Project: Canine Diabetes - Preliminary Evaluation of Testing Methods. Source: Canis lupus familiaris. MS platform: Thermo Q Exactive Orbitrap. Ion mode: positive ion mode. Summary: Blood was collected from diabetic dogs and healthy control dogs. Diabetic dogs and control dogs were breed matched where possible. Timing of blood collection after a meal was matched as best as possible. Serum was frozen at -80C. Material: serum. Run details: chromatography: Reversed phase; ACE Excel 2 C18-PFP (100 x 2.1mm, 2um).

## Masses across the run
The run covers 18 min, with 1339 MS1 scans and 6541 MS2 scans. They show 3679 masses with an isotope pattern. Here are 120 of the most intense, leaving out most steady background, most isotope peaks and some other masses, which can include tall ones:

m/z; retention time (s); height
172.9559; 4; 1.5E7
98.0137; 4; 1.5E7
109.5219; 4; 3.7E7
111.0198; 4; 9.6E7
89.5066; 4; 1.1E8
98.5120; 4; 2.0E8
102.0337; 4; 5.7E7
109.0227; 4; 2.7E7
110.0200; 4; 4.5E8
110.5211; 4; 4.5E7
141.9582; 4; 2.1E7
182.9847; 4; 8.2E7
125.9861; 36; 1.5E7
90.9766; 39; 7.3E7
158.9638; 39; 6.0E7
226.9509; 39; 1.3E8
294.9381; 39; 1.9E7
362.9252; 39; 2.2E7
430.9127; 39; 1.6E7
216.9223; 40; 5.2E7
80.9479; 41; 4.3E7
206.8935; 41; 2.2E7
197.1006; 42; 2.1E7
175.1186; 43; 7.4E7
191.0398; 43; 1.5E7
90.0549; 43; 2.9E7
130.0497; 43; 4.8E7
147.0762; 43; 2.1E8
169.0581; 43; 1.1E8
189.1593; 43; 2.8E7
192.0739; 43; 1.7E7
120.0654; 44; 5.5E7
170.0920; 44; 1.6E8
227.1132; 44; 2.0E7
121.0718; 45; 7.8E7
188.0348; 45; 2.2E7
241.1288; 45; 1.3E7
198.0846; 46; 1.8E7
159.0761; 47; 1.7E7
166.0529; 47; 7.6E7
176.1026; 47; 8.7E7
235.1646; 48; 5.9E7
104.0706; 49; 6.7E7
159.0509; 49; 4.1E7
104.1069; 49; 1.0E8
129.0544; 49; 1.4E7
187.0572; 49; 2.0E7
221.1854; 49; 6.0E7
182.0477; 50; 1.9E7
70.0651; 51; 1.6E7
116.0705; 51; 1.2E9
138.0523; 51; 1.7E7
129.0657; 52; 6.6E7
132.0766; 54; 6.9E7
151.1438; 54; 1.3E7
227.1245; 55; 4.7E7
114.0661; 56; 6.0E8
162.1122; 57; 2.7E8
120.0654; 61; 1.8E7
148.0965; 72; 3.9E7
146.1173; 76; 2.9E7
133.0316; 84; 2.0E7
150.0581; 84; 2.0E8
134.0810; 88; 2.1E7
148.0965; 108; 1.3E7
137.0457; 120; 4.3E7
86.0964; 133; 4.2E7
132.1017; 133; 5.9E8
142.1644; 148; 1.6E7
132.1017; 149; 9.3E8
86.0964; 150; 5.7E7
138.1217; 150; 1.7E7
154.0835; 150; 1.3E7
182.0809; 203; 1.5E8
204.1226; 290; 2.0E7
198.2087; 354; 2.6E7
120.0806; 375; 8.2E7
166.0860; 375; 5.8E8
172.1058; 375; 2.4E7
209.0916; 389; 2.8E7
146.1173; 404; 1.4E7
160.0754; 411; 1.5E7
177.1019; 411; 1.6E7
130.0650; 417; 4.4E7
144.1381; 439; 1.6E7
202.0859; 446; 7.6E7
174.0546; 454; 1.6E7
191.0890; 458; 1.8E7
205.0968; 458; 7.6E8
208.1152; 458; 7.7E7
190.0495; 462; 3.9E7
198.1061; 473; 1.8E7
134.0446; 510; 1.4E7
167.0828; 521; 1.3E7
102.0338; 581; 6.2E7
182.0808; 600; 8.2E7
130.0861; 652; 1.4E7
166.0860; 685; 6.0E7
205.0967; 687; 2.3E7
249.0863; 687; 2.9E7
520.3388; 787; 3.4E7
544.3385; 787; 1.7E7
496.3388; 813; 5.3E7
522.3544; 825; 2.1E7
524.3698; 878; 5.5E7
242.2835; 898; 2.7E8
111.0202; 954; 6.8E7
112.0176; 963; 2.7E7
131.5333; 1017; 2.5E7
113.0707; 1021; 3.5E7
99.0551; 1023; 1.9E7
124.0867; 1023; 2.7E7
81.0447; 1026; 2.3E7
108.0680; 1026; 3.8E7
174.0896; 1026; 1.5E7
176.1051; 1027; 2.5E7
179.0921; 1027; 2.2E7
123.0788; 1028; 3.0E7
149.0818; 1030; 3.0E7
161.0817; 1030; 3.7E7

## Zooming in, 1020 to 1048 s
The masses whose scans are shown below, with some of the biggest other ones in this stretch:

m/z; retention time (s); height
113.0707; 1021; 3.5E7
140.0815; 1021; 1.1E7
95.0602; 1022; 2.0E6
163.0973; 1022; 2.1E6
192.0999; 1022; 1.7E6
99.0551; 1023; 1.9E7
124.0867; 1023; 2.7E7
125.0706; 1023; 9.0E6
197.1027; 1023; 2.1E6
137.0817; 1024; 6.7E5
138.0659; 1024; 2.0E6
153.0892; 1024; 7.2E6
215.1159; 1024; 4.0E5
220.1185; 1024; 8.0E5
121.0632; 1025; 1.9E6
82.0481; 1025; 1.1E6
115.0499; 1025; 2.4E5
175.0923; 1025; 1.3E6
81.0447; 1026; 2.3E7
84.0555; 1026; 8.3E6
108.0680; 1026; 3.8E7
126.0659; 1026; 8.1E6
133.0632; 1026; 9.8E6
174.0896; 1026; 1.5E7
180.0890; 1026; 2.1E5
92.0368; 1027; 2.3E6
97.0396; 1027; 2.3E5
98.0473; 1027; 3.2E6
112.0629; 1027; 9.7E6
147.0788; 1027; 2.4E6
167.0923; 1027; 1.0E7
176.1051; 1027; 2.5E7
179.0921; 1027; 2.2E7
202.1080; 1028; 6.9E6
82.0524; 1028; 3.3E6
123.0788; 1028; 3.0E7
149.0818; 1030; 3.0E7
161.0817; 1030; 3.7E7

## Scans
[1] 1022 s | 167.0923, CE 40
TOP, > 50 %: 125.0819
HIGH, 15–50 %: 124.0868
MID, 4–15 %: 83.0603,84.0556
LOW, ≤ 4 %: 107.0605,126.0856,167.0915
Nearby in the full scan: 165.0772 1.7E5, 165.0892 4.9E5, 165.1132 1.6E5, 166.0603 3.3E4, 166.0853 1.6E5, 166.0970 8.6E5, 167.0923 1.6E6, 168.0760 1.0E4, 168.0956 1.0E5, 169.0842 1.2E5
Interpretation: Ion formula C7H11N4O+; adduct and structure open. Class: Organonitrogen compounds.
Fragment ions:
m/z 83.0603 C4H7N2+
m/z 84.0556 C3H6N3+
m/z 124.0868 C6H10N3+
m/z 125.0819 C5H9N4+
m/z 167.0915 C7H11N4O+ precursor

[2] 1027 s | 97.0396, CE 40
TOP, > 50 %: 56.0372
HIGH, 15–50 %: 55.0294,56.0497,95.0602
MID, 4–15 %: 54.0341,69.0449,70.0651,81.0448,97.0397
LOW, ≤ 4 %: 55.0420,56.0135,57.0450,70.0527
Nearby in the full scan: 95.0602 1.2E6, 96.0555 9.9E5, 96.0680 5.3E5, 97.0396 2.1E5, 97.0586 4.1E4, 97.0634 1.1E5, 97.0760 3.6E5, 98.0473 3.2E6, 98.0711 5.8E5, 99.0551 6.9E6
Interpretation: Tentative composition C4H5N2O+. The spectrum may be mixed.
Fragment ions:
m/z 54.0341 C3H4N+
m/z 55.0294 C2H3N2+
m/z 69.0449 C3H5N2+
m/z 97.0397 C4H5N2O+ precursor

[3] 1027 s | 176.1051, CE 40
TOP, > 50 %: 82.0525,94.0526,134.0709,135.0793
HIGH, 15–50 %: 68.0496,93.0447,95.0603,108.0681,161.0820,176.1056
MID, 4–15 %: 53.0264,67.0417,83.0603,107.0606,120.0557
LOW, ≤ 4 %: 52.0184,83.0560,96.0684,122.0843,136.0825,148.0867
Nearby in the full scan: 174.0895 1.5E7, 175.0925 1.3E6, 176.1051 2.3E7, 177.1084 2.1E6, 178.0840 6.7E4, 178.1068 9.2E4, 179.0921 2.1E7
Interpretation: No formula scored well. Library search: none.

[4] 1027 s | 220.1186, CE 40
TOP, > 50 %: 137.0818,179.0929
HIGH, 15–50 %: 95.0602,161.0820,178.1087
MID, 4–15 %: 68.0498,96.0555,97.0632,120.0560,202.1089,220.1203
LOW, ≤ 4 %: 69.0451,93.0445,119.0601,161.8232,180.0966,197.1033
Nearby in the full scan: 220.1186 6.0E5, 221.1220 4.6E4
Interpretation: Ion formula C10H14N5O+; adduct and structure open. Another ion of the same compound would help confirm this.
Fragment ions:
m/z 68.0498 C4H6N+
m/z 95.0602 C5H7N2+
m/z 96.0555 C4H6N3+
m/z 120.0560 C6H6N3+
m/z 137.0818 C6H9N4+
m/z 161.0820 C8H9N4+
m/z 178.1087 C8H12N5+
m/z 179.0929 C8H11N4O+
m/z 202.1089 C10H12N5+
m/z 220.1203 C10H14N5O+ precursor

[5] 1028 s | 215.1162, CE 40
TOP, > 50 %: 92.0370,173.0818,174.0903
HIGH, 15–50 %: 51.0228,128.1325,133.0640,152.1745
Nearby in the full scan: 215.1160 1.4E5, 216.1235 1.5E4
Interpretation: No formula scored well. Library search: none.

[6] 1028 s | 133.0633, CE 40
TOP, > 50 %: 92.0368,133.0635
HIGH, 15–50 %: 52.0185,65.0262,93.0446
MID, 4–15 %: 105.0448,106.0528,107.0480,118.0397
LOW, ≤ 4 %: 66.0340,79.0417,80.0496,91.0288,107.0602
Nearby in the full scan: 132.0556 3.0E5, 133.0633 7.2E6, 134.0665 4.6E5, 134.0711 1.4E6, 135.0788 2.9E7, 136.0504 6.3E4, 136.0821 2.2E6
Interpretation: Neutral losses: HCN to 106.0528. No formula scored well. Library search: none.

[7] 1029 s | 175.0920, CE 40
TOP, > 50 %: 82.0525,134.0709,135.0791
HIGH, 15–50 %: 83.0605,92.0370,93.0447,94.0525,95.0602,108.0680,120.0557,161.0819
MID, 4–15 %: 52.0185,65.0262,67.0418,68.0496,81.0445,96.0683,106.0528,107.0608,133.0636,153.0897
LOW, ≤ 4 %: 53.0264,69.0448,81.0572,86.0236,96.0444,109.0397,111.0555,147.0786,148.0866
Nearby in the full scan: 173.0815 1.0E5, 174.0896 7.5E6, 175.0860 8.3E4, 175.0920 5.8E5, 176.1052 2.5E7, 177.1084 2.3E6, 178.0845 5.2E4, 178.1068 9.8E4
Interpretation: No formula scored well. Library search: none.

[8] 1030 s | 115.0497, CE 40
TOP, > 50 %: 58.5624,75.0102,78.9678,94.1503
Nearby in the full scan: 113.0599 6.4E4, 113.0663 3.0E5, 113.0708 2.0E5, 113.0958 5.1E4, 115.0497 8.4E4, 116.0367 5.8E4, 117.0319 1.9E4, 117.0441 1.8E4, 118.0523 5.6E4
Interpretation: Ion formula C4H7N2O2+; adduct and structure open. A better scan would help confirm this. Some main peaks are unassigned, so the spectrum may be mixed.

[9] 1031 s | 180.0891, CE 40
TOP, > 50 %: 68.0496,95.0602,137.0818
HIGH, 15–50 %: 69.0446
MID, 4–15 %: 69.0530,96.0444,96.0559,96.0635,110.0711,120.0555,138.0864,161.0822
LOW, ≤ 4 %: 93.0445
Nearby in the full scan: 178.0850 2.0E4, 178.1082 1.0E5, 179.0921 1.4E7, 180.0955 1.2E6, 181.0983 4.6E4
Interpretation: No formula scored well. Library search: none. The spectrum may be mixed.

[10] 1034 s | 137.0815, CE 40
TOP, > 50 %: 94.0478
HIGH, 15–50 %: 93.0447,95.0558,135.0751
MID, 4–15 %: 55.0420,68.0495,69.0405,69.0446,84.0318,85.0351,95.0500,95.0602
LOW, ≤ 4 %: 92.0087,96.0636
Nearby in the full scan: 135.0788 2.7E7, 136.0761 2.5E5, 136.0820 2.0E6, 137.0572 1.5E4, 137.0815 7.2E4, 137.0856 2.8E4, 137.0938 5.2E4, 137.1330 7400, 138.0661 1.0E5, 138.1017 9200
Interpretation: Comes out with scan 4, whose fragments include this mass, so it may be a piece formed before the scan. Going by this scan only: Ion formula C6H9N4+; adduct and structure open. Possibly formed in the source. Some main peaks are unassigned, so the spectrum may be mixed. The spectrum may be mixed.

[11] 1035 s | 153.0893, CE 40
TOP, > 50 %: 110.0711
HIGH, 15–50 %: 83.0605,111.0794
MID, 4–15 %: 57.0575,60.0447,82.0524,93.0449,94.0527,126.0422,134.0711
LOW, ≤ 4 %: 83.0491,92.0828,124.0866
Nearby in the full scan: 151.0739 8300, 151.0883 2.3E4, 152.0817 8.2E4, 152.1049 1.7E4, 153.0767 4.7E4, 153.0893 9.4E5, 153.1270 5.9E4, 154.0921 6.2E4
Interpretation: Neutral losses: C2H2O to 111.0794. No formula scored well. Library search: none.

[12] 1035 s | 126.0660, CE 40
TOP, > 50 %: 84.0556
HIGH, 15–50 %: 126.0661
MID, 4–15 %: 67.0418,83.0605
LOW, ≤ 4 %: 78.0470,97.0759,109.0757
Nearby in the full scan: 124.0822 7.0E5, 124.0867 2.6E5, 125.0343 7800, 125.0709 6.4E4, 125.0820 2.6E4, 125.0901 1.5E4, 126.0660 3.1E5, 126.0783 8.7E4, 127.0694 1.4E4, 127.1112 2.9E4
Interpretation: Ion C5H8N3O+, likely [M+H]+ of C5H7N3O; structure open.
Fragment ions:
m/z 83.0605 C4H7N2+
m/z 84.0556 C3H6N3+
m/z 126.0661 C5H8N3O+ precursor

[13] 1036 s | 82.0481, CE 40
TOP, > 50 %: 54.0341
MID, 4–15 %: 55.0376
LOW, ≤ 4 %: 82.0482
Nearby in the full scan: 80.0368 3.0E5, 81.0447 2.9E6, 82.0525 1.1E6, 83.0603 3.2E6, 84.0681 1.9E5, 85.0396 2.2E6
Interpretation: Ion C4H5N2+, likely [M+H]+ of C4H4N2; structure open. What was isolated is the M+1 isotope of that ion. The spectrum may be mixed.

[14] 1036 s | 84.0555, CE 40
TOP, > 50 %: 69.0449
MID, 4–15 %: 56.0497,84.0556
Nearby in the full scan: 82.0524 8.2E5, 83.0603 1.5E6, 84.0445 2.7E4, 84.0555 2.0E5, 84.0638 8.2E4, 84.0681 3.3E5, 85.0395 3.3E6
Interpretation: Elutes with scan 12, which has this ion among its fragments, so it may be a piece broken off in the ion source. From this scan alone: Ion C3H6N3+, likely [M+H]+ of C3H5N3; structure open. The spectrum may be mixed.

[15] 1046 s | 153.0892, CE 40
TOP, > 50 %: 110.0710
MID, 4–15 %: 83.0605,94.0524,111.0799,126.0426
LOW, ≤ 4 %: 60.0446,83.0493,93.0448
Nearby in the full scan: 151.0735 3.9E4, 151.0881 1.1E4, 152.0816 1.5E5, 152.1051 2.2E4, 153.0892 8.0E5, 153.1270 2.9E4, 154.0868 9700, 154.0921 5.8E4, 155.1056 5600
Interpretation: Neutral losses: C2H2O to 111.0799. No formula scored well. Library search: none.

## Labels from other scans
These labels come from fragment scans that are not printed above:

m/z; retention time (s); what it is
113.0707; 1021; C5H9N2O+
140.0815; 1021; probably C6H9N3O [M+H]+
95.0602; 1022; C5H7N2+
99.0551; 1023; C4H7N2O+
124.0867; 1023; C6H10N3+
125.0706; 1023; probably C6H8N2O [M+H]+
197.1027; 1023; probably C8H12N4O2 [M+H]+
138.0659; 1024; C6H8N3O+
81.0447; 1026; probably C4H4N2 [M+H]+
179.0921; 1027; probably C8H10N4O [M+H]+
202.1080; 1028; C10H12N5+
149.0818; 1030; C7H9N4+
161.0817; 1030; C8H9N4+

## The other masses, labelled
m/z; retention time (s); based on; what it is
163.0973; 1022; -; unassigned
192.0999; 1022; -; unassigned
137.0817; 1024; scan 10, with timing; C6H9N4+, probably an in-source fragment of the molecule that gives 220.1185 (C10H14N5O+)
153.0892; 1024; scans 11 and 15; unassigned
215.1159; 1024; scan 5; unassigned
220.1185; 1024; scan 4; probably C10H14N5O+
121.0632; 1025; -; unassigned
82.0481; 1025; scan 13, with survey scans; probably an isotope peak of 81.0447
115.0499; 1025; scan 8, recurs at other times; probably C4H7N2O2+ (the spectrum may be mixed) (perhaps background, or a peak's tail)
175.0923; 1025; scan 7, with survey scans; probably an isotope peak of 174.0896
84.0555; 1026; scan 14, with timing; C3H6N3+, probably an in-source fragment of the molecule that gives 126.0659 (C5H7N3O)
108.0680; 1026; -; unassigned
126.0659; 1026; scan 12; probably C5H7N3O [M+H]+
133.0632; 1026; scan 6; unassigned
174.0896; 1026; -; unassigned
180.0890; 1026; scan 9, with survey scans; probably an isotope peak of 179.0921
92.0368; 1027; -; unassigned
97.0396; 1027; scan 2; tentatively C4H5N2O+ (the spectrum may be mixed)
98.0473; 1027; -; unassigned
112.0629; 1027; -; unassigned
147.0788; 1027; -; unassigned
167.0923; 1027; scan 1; C7H11N4O+
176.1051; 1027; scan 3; unassigned
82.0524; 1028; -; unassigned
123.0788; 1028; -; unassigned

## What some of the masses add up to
- At 1026 s, 2 masses probably come from one molecule, C5H7N3O: 126.0659 [M+H]+ and 84.0555 fragment.